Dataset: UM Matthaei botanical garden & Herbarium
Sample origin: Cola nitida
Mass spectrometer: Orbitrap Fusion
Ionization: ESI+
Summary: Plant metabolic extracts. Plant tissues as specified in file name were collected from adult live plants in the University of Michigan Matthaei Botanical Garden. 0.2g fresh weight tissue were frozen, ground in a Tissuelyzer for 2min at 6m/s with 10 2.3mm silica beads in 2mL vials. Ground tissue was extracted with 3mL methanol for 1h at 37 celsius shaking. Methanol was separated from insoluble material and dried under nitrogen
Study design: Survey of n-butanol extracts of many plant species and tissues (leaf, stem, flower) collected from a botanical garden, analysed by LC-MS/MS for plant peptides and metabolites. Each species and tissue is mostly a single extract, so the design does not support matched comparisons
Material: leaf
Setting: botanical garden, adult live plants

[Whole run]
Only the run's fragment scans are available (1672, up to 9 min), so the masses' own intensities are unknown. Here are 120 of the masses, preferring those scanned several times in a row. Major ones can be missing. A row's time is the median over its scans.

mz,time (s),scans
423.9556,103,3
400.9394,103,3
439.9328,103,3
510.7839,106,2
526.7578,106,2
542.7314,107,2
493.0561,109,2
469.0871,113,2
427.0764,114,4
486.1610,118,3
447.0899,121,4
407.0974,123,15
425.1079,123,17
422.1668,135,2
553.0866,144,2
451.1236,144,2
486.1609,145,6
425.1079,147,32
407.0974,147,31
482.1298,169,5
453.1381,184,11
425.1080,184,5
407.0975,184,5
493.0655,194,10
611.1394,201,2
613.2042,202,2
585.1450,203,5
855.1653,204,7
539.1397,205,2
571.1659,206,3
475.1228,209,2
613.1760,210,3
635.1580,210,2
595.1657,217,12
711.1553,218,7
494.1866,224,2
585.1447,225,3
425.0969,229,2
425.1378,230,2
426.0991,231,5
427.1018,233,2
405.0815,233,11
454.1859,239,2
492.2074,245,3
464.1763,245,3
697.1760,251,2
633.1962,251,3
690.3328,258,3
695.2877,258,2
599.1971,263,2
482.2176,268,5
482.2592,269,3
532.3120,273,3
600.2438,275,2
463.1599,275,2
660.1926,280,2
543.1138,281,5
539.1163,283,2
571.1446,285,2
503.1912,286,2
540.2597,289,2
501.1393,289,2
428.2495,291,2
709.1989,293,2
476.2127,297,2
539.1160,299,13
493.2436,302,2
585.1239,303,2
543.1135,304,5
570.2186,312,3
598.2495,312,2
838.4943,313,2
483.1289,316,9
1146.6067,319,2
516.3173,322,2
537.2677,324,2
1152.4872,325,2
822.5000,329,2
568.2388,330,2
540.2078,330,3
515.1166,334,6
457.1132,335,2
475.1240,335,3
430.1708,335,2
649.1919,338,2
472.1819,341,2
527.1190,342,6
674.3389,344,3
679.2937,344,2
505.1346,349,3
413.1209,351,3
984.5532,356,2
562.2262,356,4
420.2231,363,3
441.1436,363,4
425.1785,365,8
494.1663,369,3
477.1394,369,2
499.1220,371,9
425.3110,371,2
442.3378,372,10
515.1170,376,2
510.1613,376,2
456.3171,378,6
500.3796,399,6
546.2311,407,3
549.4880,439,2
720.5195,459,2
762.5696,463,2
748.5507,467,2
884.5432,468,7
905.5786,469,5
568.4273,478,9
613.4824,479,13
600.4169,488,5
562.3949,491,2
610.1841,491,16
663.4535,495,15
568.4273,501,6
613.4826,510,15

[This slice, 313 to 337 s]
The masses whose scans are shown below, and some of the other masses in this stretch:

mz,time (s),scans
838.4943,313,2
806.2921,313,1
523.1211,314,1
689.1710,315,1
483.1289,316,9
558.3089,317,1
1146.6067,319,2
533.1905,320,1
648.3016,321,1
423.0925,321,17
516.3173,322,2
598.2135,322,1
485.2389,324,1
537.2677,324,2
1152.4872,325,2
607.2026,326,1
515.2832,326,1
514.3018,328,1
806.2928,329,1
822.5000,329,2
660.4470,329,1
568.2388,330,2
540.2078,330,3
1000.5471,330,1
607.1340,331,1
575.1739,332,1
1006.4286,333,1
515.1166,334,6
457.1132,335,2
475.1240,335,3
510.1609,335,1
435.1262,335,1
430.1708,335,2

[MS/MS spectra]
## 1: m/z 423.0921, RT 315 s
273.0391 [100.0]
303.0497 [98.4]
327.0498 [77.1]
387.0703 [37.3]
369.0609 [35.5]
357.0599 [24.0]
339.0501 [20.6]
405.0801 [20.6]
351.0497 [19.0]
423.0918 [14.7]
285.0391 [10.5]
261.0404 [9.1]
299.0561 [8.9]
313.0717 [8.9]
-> Mangiferin, C19H18O11, [M+H]+, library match (level 2). SMILES O=c1c2cc(O)c(O)cc2oc2cc(O)c(C3OC(CO)C(O)C(O)C3O)c(O)c12.
Peak formulas, by exact mass:
- 423.0918 C19H19O11+ precursor
- 369.0609 C19H13O8+ loss of 3 H2O
- 357.0599 C18H13O8+
- 351.0497 C19H11O7+
- 339.0501 C18H11O7+
- 327.0498 C17H11O7+
- 313.0717 C17H13O6+
- 303.0497 C15H11O7+
- 299.0561 C16H11O6+
- 285.0391 C15H9O6+
- 273.0391 C14H9O6+
- 261.0404 C13H9O6+ (piece *c1c(O)cc2oc3cc(O)c(O)cc3c(=O)c2c1O)

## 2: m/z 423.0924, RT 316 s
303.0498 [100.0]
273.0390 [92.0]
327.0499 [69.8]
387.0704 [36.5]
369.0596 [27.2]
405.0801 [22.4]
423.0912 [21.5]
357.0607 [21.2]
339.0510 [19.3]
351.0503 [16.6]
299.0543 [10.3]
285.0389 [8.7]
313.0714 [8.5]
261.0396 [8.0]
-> Mangiferin, C19H18O11, [M+H]+, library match (level 2). SMILES O=c1c2cc(O)c(O)cc2oc2cc(O)c(C3OC(CO)C(O)C(O)C3O)c(O)c12. Class: Organoheterocyclic compounds > Benzopyrans.
Peak formulas, by exact mass:
- 423.0912 C19H19O11+ precursor
- 357.0607 C18H13O8+
- 351.0503 C19H11O7+
- 339.0510 C18H11O7+
- 327.0499 C17H11O7+
- 313.0714 C17H13O6+
- 303.0498 C15H11O7+
- 285.0389 C15H9O6+
- 273.0390 C14H9O6+
- 261.0396 C13H9O6+ (piece *c1c(O)cc2oc3cc(O)c(O)cc3c(=O)c2c1O)

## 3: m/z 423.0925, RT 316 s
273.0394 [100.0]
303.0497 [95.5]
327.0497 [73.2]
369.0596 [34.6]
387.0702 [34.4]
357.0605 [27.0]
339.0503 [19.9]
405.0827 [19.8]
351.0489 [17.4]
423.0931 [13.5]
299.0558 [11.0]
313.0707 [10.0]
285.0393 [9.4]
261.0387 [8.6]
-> C19H18O11, seen as [M+H]+. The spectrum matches Mangiferin, O=c1c2cc(O)c(O)cc2oc2cc(O)c(C3OC(CO)C(O)C(O)C3O)c(O)c12 (MSI level 2).
Peak formulas, by exact mass:
- 423.0931 C19H19O11+ precursor
- 405.0827 C19H17O10+ loss of H2O
- 357.0605 C18H13O8+
- 339.0503 C18H11O7+
- 327.0497 C17H11O7+
- 313.0707 C17H13O6+
- 303.0497 C15H11O7+
- 299.0558 C16H11O6+
- 285.0393 C15H9O6+
- 273.0394 C14H9O6+

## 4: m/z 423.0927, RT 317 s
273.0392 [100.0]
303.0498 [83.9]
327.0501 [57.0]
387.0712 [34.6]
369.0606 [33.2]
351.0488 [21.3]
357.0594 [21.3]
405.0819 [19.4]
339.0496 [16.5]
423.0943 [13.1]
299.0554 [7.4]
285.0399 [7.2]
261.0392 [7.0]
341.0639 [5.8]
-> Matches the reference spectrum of Mangiferin. Formula C19H18O11, ion [M+H]+, structure O=c1c2cc(O)c(O)cc2oc2cc(O)c(C3OC(CO)C(O)C(O)C3O)c(O)c12. (Benzopyrans).
Peak formulas, by exact mass:
- 423.0943 C19H19O11+ precursor
- 405.0819 C19H17O10+ loss of H2O
- 387.0712 C19H15O9+ loss of 2 H2O
- 369.0606 C19H13O8+ loss of 3 H2O
- 339.0496 C18H11O7+
- 327.0501 C17H11O7+
- 303.0498 C15H11O7+
- 299.0554 C16H11O6+
- 285.0399 C15H9O6+
- 273.0392 C14H9O6+
- 261.0392 C13H9O6+ (piece *c1c(O)cc2oc3cc(O)c(O)cc3c(=O)c2c1O)

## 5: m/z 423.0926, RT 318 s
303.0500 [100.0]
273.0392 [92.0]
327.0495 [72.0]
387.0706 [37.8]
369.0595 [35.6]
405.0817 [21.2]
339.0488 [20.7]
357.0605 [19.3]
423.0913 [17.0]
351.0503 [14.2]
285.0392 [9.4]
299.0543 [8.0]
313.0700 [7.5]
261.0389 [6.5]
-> [M+H]+ of Mangiferin (C19H18O11); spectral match. O=c1c2cc(O)c(O)cc2oc2cc(O)c(C3OC(CO)C(O)C(O)C3O)c(O)c12.
Peak formulas, by exact mass:
- 423.0913 C19H19O11+ precursor
- 405.0817 C19H17O10+ loss of H2O
- 387.0706 C19H15O9+ loss of 2 H2O
- 357.0605 C18H13O8+
- 351.0503 C19H11O7+
- 327.0495 C17H11O7+
- 303.0500 C15H11O7+
- 285.0392 C15H9O6+
- 273.0392 C14H9O6+
- 261.0389 C13H9O6+ (piece *c1c(O)cc2oc3cc(O)c(O)cc3c(=O)c2c1O)

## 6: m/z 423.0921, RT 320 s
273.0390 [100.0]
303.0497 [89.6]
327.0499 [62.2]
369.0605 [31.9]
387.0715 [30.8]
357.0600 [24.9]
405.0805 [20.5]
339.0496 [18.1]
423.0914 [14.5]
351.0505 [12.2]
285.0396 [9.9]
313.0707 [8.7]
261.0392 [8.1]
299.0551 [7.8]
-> Neutral formula C19H18O11 ([M+H]+); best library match Mangiferin, SMILES O=c1c2cc(O)c(O)cc2oc2cc(O)c(C3OC(CO)C(O)C(O)C3O)c(O)c12.
Peak formulas, by exact mass:
- 423.0914 C19H19O11+ precursor
- 387.0715 C19H15O9+ loss of 2 H2O
- 369.0605 C19H13O8+ loss of 3 H2O
- 357.0600 C18H13O8+
- 351.0505 C19H11O7+
- 339.0496 C18H11O7+
- 327.0499 C17H11O7+
- 313.0707 C17H13O6+
- 303.0497 C15H11O7+
- 299.0551 C16H11O6+
- 285.0396 C15H9O6+
- 273.0390 C14H9O6+
- 261.0392 C13H9O6+ (piece *c1c(O)cc2oc3cc(O)c(O)cc3c(=O)c2c1O)

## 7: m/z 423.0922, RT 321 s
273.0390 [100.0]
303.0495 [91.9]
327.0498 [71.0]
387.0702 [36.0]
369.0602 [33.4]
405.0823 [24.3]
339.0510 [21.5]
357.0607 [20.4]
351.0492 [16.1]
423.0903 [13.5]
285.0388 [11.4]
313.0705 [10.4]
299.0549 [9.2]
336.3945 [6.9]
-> Neutral formula C19H18O11 ([M+H]+); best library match Mangiferin, SMILES O=c1c2cc(O)c(O)cc2oc2cc(O)c(C3OC(CO)C(O)C(O)C3O)c(O)c12. (Benzopyrans).
Peak formulas, by exact mass:
- 423.0903 C19H19O11+ precursor
- 405.0823 C19H17O10+ loss of H2O
- 369.0602 C19H13O8+ loss of 3 H2O
- 357.0607 C18H13O8+
- 339.0510 C18H11O7+
- 327.0498 C17H11O7+
- 313.0705 C17H13O6+
- 303.0495 C15H11O7+
- 299.0549 C16H11O6+
- 285.0388 C15H9O6+
- 273.0390 C14H9O6+

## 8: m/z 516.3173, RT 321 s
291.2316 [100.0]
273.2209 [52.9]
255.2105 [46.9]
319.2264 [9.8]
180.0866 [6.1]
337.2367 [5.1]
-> Ion C26H46NO9+, likely [M+NH4]+ of C26H42O9; structure open. Confidence 0.99. Class: Prenol lipids.
Structure candidates for C26H42O9 [M+NH4]+, most likely first:
- CC1(C(=O)OC2OC(CO)C(O)C(O)C2O)CCCC2(C)C3CCC4CC3(CCC12)CC4(O)CO (0.12)
- CC1(C(O)CO)CC=C2C(CCC3C(C)(C(=O)OC4OC(CO)C(O)C(O)C4O)CCCC23C)C1 (0.05)
- other (0.83)
Peak formulas, by exact mass:
- 319.2264 C20H31O3+
- 291.2316 C19H31O2+
- 273.2209 C19H29O+
- 255.2105 C19H27+
- 180.0866 C6H14NO5+

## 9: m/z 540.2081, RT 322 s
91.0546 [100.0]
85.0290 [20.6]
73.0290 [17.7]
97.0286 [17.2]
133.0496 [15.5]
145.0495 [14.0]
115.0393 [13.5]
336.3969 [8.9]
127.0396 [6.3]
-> Ion C25H34NO12+, likely [M+NH4]+ of C25H30O12; structure open. Confidence 0.97.
Peak formulas, by exact mass:
- 145.0495 C6H9O4+
- 133.0496 C5H9O4+
- 127.0396 C6H7O3+
- 115.0393 C5H7O3+
- 97.0286 C5H5O2+
- 91.0546 C7H7+
- 85.0290 C4H5O2+
- 73.0290 C3H5O2+

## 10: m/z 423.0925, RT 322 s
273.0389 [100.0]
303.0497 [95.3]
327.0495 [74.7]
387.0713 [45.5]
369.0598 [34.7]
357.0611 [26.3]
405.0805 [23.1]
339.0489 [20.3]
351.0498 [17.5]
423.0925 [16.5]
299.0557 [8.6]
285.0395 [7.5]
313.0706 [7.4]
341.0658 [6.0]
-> C19H18O11, seen as [M+H]+. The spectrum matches Mangiferin, O=c1c2cc(O)c(O)cc2oc2cc(O)c(C3OC(CO)C(O)C(O)C3O)c(O)c12 (MSI level 2).
Peak formulas, by exact mass:
- 423.0925 C19H19O11+ precursor
- 387.0713 C19H15O9+ loss of 2 H2O
- 357.0611 C18H13O8+
- 351.0498 C19H11O7+
- 341.0658 C18H13O7+
- 327.0495 C17H11O7+
- 313.0706 C17H13O6+
- 303.0497 C15H11O7+
- 299.0557 C16H11O6+
- 285.0395 C15H9O6+
- 273.0389 C14H9O6+

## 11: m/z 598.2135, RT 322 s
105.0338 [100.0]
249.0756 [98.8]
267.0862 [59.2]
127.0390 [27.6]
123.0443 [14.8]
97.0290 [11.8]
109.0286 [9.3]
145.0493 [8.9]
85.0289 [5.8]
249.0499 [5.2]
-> C27H32O14, [M+NH4]+: c1ccccc1C(=O)OCC1OC(Oc2ccc(O)cc2COC(=O)C2(O)C(O)CCC(O)C2O)C(O)C(O)C1O or an isomer (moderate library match).
Peak formulas, by exact mass:
- 267.0862 C13H15O6+
- 249.0756 C13H13O5+
- 145.0493 C6H9O4+
- 127.0390 C6H7O3+
- 123.0443 C7H7O2+
- 109.0286 C6H5O2+
- 105.0338 C7H5O+
- 97.0290 C5H5O2+
- 85.0289 C4H5O2+

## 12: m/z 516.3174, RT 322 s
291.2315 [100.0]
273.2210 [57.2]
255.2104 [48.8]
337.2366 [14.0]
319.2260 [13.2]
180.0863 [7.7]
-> Ion C26H46NO9+, likely [M+NH4]+ of C26H42O9; structure open. Confidence 0.99. Class: Prenol lipids.
Structure candidates for C26H42O9 [M+NH4]+, most likely first:
- CC1(C(=O)OC2OC(CO)C(O)C(O)C2O)CCCC2(C)C3CCC4CC3(CCC12)CC4(O)CO (0.12)
- CC1(C(O)CO)CC=C2C(CCC3C(C)(C(=O)OC4OC(CO)C(O)C(O)C4O)CCCC23C)C1 (0.05)
- other (0.83)
Peak formulas, by exact mass:
- 291.2315 C19H31O2+
- 273.2210 C19H29O+
- 255.2104 C19H27+
- 180.0863 C6H14NO5+

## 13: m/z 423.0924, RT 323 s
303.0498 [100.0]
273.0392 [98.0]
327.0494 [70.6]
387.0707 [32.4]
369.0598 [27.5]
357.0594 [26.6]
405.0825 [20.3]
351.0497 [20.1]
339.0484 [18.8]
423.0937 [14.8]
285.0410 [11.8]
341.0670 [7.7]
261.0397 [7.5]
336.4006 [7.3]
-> Level 2: Mangiferin | C19H18O11 | [M+H]+ | O=c1c2cc(O)c(O)cc2oc2cc(O)c(C3OC(CO)C(O)C(O)C3O)c(O)c12. (Benzopyrans).
Peak formulas, by exact mass:
- 423.0937 C19H19O11+ precursor
- 405.0825 C19H17O10+ loss of H2O
- 387.0707 C19H15O9+ loss of 2 H2O
- 351.0497 C19H11O7+
- 341.0670 C18H13O7+
- 327.0494 C17H11O7+
- 303.0498 C15H11O7+
- 273.0392 C14H9O6+
- 261.0397 C13H9O6+ (piece *c1c(O)cc2oc3cc(O)c(O)cc3c(=O)c2c1O)

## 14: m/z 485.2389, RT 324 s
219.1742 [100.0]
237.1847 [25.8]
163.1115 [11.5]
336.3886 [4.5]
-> Ion C24H37O10+, likely [M+H]+ of C24H36O10; structure open. Confidence 0.83. Class: Prenol lipids.
Peak formulas, by exact mass:
- 237.1847 C15H25O2+
- 219.1742 C15H23O+
- 163.1115 C11H15O+

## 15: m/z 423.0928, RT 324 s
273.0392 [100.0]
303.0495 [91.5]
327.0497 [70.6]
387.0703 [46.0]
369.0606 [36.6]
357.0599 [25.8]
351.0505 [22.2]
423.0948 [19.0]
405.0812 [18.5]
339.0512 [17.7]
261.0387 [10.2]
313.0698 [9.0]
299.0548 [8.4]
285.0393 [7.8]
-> Level 2: Mangiferin | C19H18O11 | [M+H]+ | O=c1c2cc(O)c(O)cc2oc2cc(O)c(C3OC(CO)C(O)C(O)C3O)c(O)c12. Compound class: Organoheterocyclic compounds > Benzopyrans.
Peak formulas, by exact mass:
- 423.0948 C19H19O11+ precursor
- 405.0812 C19H17O10+ loss of H2O
- 369.0606 C19H13O8+ loss of 3 H2O
- 357.0599 C18H13O8+
- 351.0505 C19H11O7+
- 339.0512 C18H11O7+
- 327.0497 C17H11O7+
- 303.0495 C15H11O7+
- 299.0548 C16H11O6+
- 285.0393 C15H9O6+
- 273.0392 C14H9O6+

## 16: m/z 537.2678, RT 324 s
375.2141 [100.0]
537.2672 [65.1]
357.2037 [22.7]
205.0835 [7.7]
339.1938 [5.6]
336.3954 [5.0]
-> Ion C26H42NaO10+, likely [M+Na]+ of C26H42O10; structure open. Confidence 0.90. Class: Prenol lipids.
Peak formulas, by exact mass:
- 537.2672 C26H42NaO10+ precursor
- 375.2141 C20H32NaO5+
- 357.2037 C20H30NaO4+
- 339.1938 C20H28NaO3+
- 205.0835 C10H14NaO3+

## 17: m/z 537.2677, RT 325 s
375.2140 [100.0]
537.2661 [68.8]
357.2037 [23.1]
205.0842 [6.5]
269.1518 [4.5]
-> Ion C26H42NaO10+, likely [M+Na]+ of C26H42O10; structure open. Confidence 0.90. Class: Prenol lipids.
Peak formulas, by exact mass:
- 537.2661 C26H42NaO10+ precursor
- 375.2140 C20H32NaO5+
- 357.2037 C20H30NaO4+
- 269.1518 C16H22NaO2+
- 205.0842 C10H14NaO3+

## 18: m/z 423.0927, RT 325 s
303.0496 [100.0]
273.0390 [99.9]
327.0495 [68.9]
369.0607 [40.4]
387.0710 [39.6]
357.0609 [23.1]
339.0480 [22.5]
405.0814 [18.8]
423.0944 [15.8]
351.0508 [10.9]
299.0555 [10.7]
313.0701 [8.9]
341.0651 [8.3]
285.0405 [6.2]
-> Level 2: Mangiferin | C19H18O11 | [M+H]+ | O=c1c2cc(O)c(O)cc2oc2cc(O)c(C3OC(CO)C(O)C(O)C3O)c(O)c12. Class: Organoheterocyclic compounds > Benzopyrans.
Peak formulas, by exact mass:
- 423.0944 C19H19O11+ precursor
- 405.0814 C19H17O10+ loss of H2O
- 387.0710 C19H15O9+ loss of 2 H2O
- 369.0607 C19H13O8+ loss of 3 H2O
- 357.0609 C18H13O8+
- 351.0508 C19H11O7+
- 341.0651 C18H13O7+
- 327.0495 C17H11O7+
- 303.0496 C15H11O7+
- 299.0555 C16H11O6+
- 285.0405 C15H9O6+
- 273.0390 C14H9O6+

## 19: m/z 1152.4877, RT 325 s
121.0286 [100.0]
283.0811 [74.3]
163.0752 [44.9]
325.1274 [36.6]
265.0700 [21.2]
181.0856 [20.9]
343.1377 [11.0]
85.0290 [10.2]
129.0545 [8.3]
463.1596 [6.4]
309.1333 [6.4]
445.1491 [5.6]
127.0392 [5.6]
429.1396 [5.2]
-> Small ions: 129.0545 C6H9O3+, 127.0392 C6H7O3+, 85.0290 C4H5O2+.

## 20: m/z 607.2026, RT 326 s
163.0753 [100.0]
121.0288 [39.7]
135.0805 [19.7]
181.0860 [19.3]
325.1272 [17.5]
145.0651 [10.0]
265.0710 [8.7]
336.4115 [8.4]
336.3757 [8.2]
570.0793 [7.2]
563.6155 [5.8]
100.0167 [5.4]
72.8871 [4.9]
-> The ion is C29H35O14+. Confidence 0.93.
Peak formulas, by exact mass:
- 265.0710 C13H13O6+
- 181.0860 C10H13O3+
- 163.0753 C10H11O2+
- 145.0651 C10H9O+
- 135.0805 C9H11O+
- 121.0288 C7H5O2+

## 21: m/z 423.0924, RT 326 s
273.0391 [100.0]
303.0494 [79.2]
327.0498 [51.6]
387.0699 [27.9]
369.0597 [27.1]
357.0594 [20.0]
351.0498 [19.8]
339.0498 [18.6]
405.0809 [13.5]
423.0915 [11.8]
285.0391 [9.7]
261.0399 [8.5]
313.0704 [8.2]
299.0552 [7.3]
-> Putatively Mangiferin (C19H18O11, [M+H]+): O=c1c2cc(O)c(O)cc2oc2cc(O)c(C3OC(CO)C(O)C(O)C3O)c(O)c12.
Peak formulas, by exact mass:
- 423.0915 C19H19O11+ precursor
- 405.0809 C19H17O10+ loss of H2O
- 351.0498 C19H11O7+
- 339.0498 C18H11O7+
- 327.0498 C17H11O7+
- 313.0704 C17H13O6+
- 303.0494 C15H11O7+
- 299.0552 C16H11O6+
- 285.0391 C15H9O6+
- 273.0391 C14H9O6+
- 261.0399 C13H9O6+ (piece *c1c(O)cc2oc3cc(O)c(O)cc3c(=O)c2c1O)

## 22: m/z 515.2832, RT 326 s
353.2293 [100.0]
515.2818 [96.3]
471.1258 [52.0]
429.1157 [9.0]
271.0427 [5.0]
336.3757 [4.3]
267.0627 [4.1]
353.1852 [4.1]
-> Tentative composition C24H44NaO10+. Confidence 0.73.
Peak formulas, by exact mass:
- 515.2818 C24H44NaO10+ precursor
- 353.2293 C18H34NaO5+
- 271.0427 C9H12NaO8+

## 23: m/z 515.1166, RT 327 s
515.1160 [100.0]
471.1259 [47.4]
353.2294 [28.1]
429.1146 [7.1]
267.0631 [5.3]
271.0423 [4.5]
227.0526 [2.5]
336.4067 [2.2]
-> Ion C23H24NaO12+, likely [M+Na]+ of C23H24O12; structure open. Confidence 0.93.
Structure candidates for C23H24O12 [M+Na]+, most likely first:
- O=C(O)CC(=O)OCC1OC(Oc2c(O)cc(O)cc2C=Cc2ccc(O)cc2)C(O)C(O)C1O (in silico) (0.15)
- COc1cc(C=Cc2ccc(OC3OC(COC(=O)CC(=O)O)C(O)C(O)C3O)cc2)oc(=O)c1 (0.09)
- other (0.76)
Peak formulas, by exact mass:
- 515.1160 C23H24NaO12+ precursor
- 471.1259 C22H24NaO10+ loss of CO2
- 271.0423 C9H12NaO8+
- 267.0631 C14H12NaO4+
- 227.0526 C8H12NaO6+

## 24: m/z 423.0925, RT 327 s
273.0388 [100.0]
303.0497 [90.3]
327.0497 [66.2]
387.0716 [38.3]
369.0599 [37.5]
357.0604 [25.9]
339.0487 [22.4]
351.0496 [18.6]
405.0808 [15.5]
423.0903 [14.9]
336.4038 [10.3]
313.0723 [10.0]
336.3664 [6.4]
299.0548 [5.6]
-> [M+H]+, C19H18O11, c12c(O)c(C3OC(CO)C(O)C(O)C3O)c(O)cc1oc1cc(O)c(O)cc1c2=O, Mangiferin [level 2].
Peak formulas, by exact mass:
- 423.0903 C19H19O11+ precursor
- 387.0716 C19H15O9+ loss of 2 H2O
- 369.0599 C19H13O8+ loss of 3 H2O
- 357.0604 C18H13O8+
- 351.0496 C19H11O7+
- 327.0497 C17H11O7+
- 303.0497 C15H11O7+
- 299.0548 C16H11O6+
- 273.0388 C14H9O6+

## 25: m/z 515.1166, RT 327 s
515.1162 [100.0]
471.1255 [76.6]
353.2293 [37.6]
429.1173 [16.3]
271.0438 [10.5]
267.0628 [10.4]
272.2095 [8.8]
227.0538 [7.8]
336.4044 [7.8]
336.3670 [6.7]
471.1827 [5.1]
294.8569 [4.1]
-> Ion C23H24NaO12+, likely [M+Na]+ of C23H24O12; structure open. Confidence 0.92.
Structure candidates for C23H24O12 [M+Na]+, most likely first:
- O=C(O)CC(=O)OCC1OC(Oc2c(O)cc(O)cc2C=Cc2ccc(O)cc2)C(O)C(O)C1O (in silico) (0.15)
- COc1cc(C=Cc2ccc(OC3OC(COC(=O)CC(=O)O)C(O)C(O)C3O)cc2)oc(=O)c1 (0.09)
- other (0.76)
Peak formulas, by exact mass:
- 515.1162 C23H24NaO12+ precursor
- 471.1255 C22H24NaO10+ loss of CO2
- 429.1173 C20H22NaO9+ loss of C3H2O3
- 271.0438 C9H12NaO8+
- 267.0628 C14H12NaO4+
- 227.0538 C8H12NaO6+

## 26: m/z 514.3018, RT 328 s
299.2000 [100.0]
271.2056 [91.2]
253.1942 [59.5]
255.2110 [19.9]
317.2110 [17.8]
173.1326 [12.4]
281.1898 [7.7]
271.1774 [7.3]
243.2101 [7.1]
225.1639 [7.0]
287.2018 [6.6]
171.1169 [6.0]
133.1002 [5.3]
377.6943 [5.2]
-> Ion C26H44NO9+, likely [M+NH4]+ of C26H40O9; structure open.

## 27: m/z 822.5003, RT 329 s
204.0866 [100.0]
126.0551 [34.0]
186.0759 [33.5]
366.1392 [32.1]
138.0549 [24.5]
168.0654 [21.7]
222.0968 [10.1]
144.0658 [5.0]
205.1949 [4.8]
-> Tentatively CC(=O)NC1C(OC2CCC3(C)C(CCC4(C)C3CC=C3C5CC(C)(C)CCC5(C(=O)O)CCC34C)C2(C)C)OC(COC2OC(CO)C(O)C(O)C2O)C(O)C1O or a related isomer (C44H71NO13, [M+H]+). Confidence 0.52.
Structure candidates for C44H71NO13 [M+H]+, most likely first:
- CC(=O)NC1C(OC2CCC3(C)C(CCC4(C)C3CC=C3C5CC(C)(C)CCC5(C(=O)O)CCC34C)C2(C)C)OC(COC2OC(CO)C(O)C(O)C2O)C(O)C1O (0.18)
- CC(=O)NC1C(OC2C(O)C(CO)OC(OC3CCC4(C)C(CCC5(C)C4CC=C4C6CC(C)(C)CCC6(C(=O)O)CCC45C)C3(C)C)C2O)OC(CO)C(O)C1O (in silico) (0.05)
- lotoidoside E, CC(=O)NC1C(OC2CCC3(C)C(CCC4(C)C3CC=C3C5CC(C)(C)CCC5(C(=O)O)CCC34C)C2(C)C)OC(CO)C(O)C1OC1OC(CO)C(O)C(O)C1O (0.04)
- other (0.73)
Peak formulas, by exact mass:
- 366.1392 C14H24NO10+
- 222.0968 C8H16NO6+
- 205.1949 C15H25+
- 204.0866 C8H14NO5+
- 186.0759 C8H12NO4+
- 168.0654 C8H10NO3+
- 144.0658 C6H10NO3+
- 138.0549 C7H8NO2+
- 126.0551 C6H8NO2+

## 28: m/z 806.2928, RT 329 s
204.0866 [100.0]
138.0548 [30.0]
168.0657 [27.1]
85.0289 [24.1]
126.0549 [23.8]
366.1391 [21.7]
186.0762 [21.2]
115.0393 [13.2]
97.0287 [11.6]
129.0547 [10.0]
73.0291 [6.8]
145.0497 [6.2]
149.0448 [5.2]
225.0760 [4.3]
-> The ion is C31H52NO23+. Confidence 0.91. Class: Organooxygen compounds.
Peak formulas, by exact mass:
- 366.1391 C14H24NO10+
- 225.0760 C11H13O5+
- 204.0866 C8H14NO5+
- 186.0762 C8H12NO4+
- 168.0657 C8H10NO3+
- 149.0448 C5H9O5+
- 145.0497 C6H9O4+
- 138.0548 C7H8NO2+
- 129.0547 C6H9O3+
- 126.0549 C6H8NO2+
- 115.0393 C5H7O3+
- 97.0287 C5H5O2+
- 85.0289 C4H5O2+
- 73.0291 C3H5O2+

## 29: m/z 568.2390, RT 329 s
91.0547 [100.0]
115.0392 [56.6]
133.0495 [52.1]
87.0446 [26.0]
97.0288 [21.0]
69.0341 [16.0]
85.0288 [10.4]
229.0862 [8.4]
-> The ion is C27H38NO12+. Confidence 1.00.
Peak formulas, by exact mass:
- 229.0862 C14H13O3+
- 133.0495 C5H9O4+
- 115.0392 C5H7O3+
- 97.0288 C5H5O2+
- 91.0547 C7H7+
- 87.0446 C4H7O2+
- 85.0288 C4H5O2+
- 69.0341 C4H5O+

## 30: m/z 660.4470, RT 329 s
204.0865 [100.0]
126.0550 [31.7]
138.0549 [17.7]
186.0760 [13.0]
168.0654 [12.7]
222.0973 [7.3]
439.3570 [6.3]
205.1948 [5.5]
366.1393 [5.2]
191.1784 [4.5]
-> Ion C38H62NO8+, likely [M+H]+ of C38H61NO8; structure open. Confidence 0.90.
Structure candidates for C38H61NO8 [M+H]+, most likely first:
- Aridanin, CC(=O)NC1C(OC2CCC3(C)C(CCC4(C)C3CC=C3C5CC(C)(C)CCC5(C(=O)O)CCC34C)C2(C)C)OC(CO)C(O)C1O (0.18)
- CC(=O)NC1C(OC2CCC3(C)C(CCC4(C)C3CC=C3C5C(C)C(C)CCC5(C(=O)O)CCC34C)C2(C)C)OC(CO)C(O)C1O (0.15)
- other (0.67)
Peak formulas, by exact mass:
- 439.3570 C30H47O2+
- 222.0973 C8H16NO6+
- 205.1948 C15H25+
- 204.0865 C8H14NO5+
- 186.0760 C8H12NO4+
- 168.0654 C8H10NO3+
- 138.0549 C7H8NO2+
- 126.0550 C6H8NO2+

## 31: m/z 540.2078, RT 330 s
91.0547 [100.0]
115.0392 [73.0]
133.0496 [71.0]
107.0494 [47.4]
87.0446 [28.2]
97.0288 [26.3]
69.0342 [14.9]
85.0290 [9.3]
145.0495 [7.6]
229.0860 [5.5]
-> Ion C25H34NO12+, likely [M+NH4]+ of C25H30O12; structure open. Confidence 0.99.
Peak formulas, by exact mass:
- 229.0860 C14H13O3+
- 145.0495 C6H9O4+
- 133.0496 C5H9O4+
- 115.0392 C5H7O3+
- 107.0494 C7H7O+
- 97.0288 C5H5O2+
- 91.0547 C7H7+
- 87.0446 C4H7O2+
- 85.0290 C4H5O2+
- 69.0342 C4H5O+

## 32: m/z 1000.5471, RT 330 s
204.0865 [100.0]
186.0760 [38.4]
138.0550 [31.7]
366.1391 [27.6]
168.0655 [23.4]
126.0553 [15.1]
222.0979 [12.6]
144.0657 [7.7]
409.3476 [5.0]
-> The ion is C50H82NO19+. Confidence 0.97.
Peak formulas, by exact mass:
- 409.3476 C29H45O+
- 366.1391 C14H24NO10+
- 222.0979 C8H16NO6+
- 204.0865 C8H14NO5+
- 186.0760 C8H12NO4+
- 168.0655 C8H10NO3+
- 144.0657 C6H10NO3+
- 138.0550 C7H8NO2+
- 126.0553 C6H8NO2+

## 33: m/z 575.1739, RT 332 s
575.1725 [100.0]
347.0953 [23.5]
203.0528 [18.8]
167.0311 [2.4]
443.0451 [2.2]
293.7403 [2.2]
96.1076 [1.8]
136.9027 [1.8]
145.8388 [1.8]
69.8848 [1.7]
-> Tentative composition C26H32NaO13+. Confidence 0.88.
Structure candidates for C26H32O13 [M+Na]+, most likely first:
- OCC1OC(OC2C(CO)OC(Oc3ccc(C=Cc4cc(O)cc(O)c4)cc3)C(O)C2O)C(O)C(O)C1O (0.11)
- OCC1OC(OC2C(CO)OC(Oc3cc(O)cc(C=Cc4ccc(O)cc4)c3)C(O)C2O)C(O)C(O)C1O (0.07)
- OCC1OC(OCC2OC(Oc3cc(O)cc(C=Cc4ccc(O)cc4)c3)C(O)C(O)C2O)C(O)C(O)C1O (0.05)
- OCC1OC(OC2C(Oc3cc(O)cc(C=Cc4ccc(O)cc4)c3)OC(CO)C(O)C2O)C(O)C(O)C1O (0.04)
- other (0.73)
Peak formulas, by exact mass:
- 575.1725 C26H32NaO13+ precursor
- 347.0953 C12H20NaO10+
- 203.0528 C6H12NaO6+
- 167.0311 C6H8NaO4+

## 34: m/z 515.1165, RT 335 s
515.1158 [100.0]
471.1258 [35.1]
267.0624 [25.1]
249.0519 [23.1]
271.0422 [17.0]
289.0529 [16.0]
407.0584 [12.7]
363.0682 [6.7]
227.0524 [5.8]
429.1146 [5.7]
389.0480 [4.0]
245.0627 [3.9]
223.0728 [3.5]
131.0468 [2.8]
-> Ion C23H24NaO12+, likely [M+Na]+ of C23H24O12; structure open. Confidence 0.99.
Structure candidates for C23H24O12 [M+Na]+, most likely first:
- O=C(O)CC(=O)OCC1OC(Oc2cccc(O)c2C(=O)OCc2ccccc2)C(O)C(O)C1O (in silico) (0.16)
- other (0.84)
Peak formulas, by exact mass:
- 515.1158 C23H24NaO12+ precursor
- 471.1258 C22H24NaO10+ loss of CO2
- 407.0584 C16H16NaO11+
- 389.0480 C16H14NaO10+
- 363.0682 C15H16NaO9+
- 289.0529 C9H14NaO9+
- 271.0422 C9H12NaO8+
- 267.0624 C14H12NaO4+
- 249.0519 C14H10NaO3+
- 245.0627 C8H14NaO7+
- 227.0524 C8H12NaO6+
- 223.0728 C13H12NaO2+
- 131.0468 C7H8NaO+

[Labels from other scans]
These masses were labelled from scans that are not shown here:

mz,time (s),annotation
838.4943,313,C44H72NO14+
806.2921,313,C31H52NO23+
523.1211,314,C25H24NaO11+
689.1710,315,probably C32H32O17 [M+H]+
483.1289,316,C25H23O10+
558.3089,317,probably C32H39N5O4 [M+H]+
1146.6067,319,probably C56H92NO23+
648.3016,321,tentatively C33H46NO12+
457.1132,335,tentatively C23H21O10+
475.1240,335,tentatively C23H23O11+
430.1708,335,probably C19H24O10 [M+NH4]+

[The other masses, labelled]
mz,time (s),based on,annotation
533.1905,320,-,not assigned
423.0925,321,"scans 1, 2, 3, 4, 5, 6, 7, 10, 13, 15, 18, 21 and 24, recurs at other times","putatively Mangiferin, C19H18O11 [M+H]+ (perhaps background, or a peak's tail)"
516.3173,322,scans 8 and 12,probably C26H42O9 [M+NH4]+
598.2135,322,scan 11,"tentatively O=C(OCC1OC(Oc2ccc(O)cc2COC(=O)C2(O)C(O)CCC(O)C2O)C(O)C(O)C1O)c1ccccc1 or an isomer, C27H32O14 [M+NH4]+"
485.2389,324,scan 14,probably C24H36O10 [M+H]+
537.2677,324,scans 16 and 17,probably C26H42O10 [M+Na]+
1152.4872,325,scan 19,not assigned
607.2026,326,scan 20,C29H35O14+
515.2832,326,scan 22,tentatively C24H44NaO10+
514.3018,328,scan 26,probably C26H40O9 [M+NH4]+
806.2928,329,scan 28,C31H52NO23+
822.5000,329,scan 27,"tentatively CC(=O)NC1C(OC2CCC3(C)C(CCC4(C)C3CC=C3C5CC(C)(C)CCC5(C(=O)O)CCC34C)C2(C)C)OC(COC2OC(CO)C(O)C(O)C2O)C(O)C1O or an isomer, C44H71NO13 [M+H]+"
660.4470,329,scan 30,probably C38H61NO8 [M+H]+
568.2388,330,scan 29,C27H38NO12+
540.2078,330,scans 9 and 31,probably C25H30O12 [M+NH4]+
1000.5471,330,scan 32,C50H82NO19+
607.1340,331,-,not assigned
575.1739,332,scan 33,tentatively C26H32NaO13+
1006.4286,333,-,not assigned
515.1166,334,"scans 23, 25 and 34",probably C23H24O12 [M+Na]+
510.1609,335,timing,probably [M+NH4]+ of the molecule that gives 515.1166 (C23H24O12)
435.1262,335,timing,probably [M+Na]+ of the molecule that gives 430.1708 (C19H24O10)

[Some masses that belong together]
- At 334 s, 2 masses probably come from one molecule, C23H24O12: 515.1166 [M+Na]+ and 510.1609 [M+NH4]+.
- At 335 s, 2 masses probably come from one molecule, C19H24O10: 430.1708 [M+NH4]+ and 435.1262 [M+Na]+.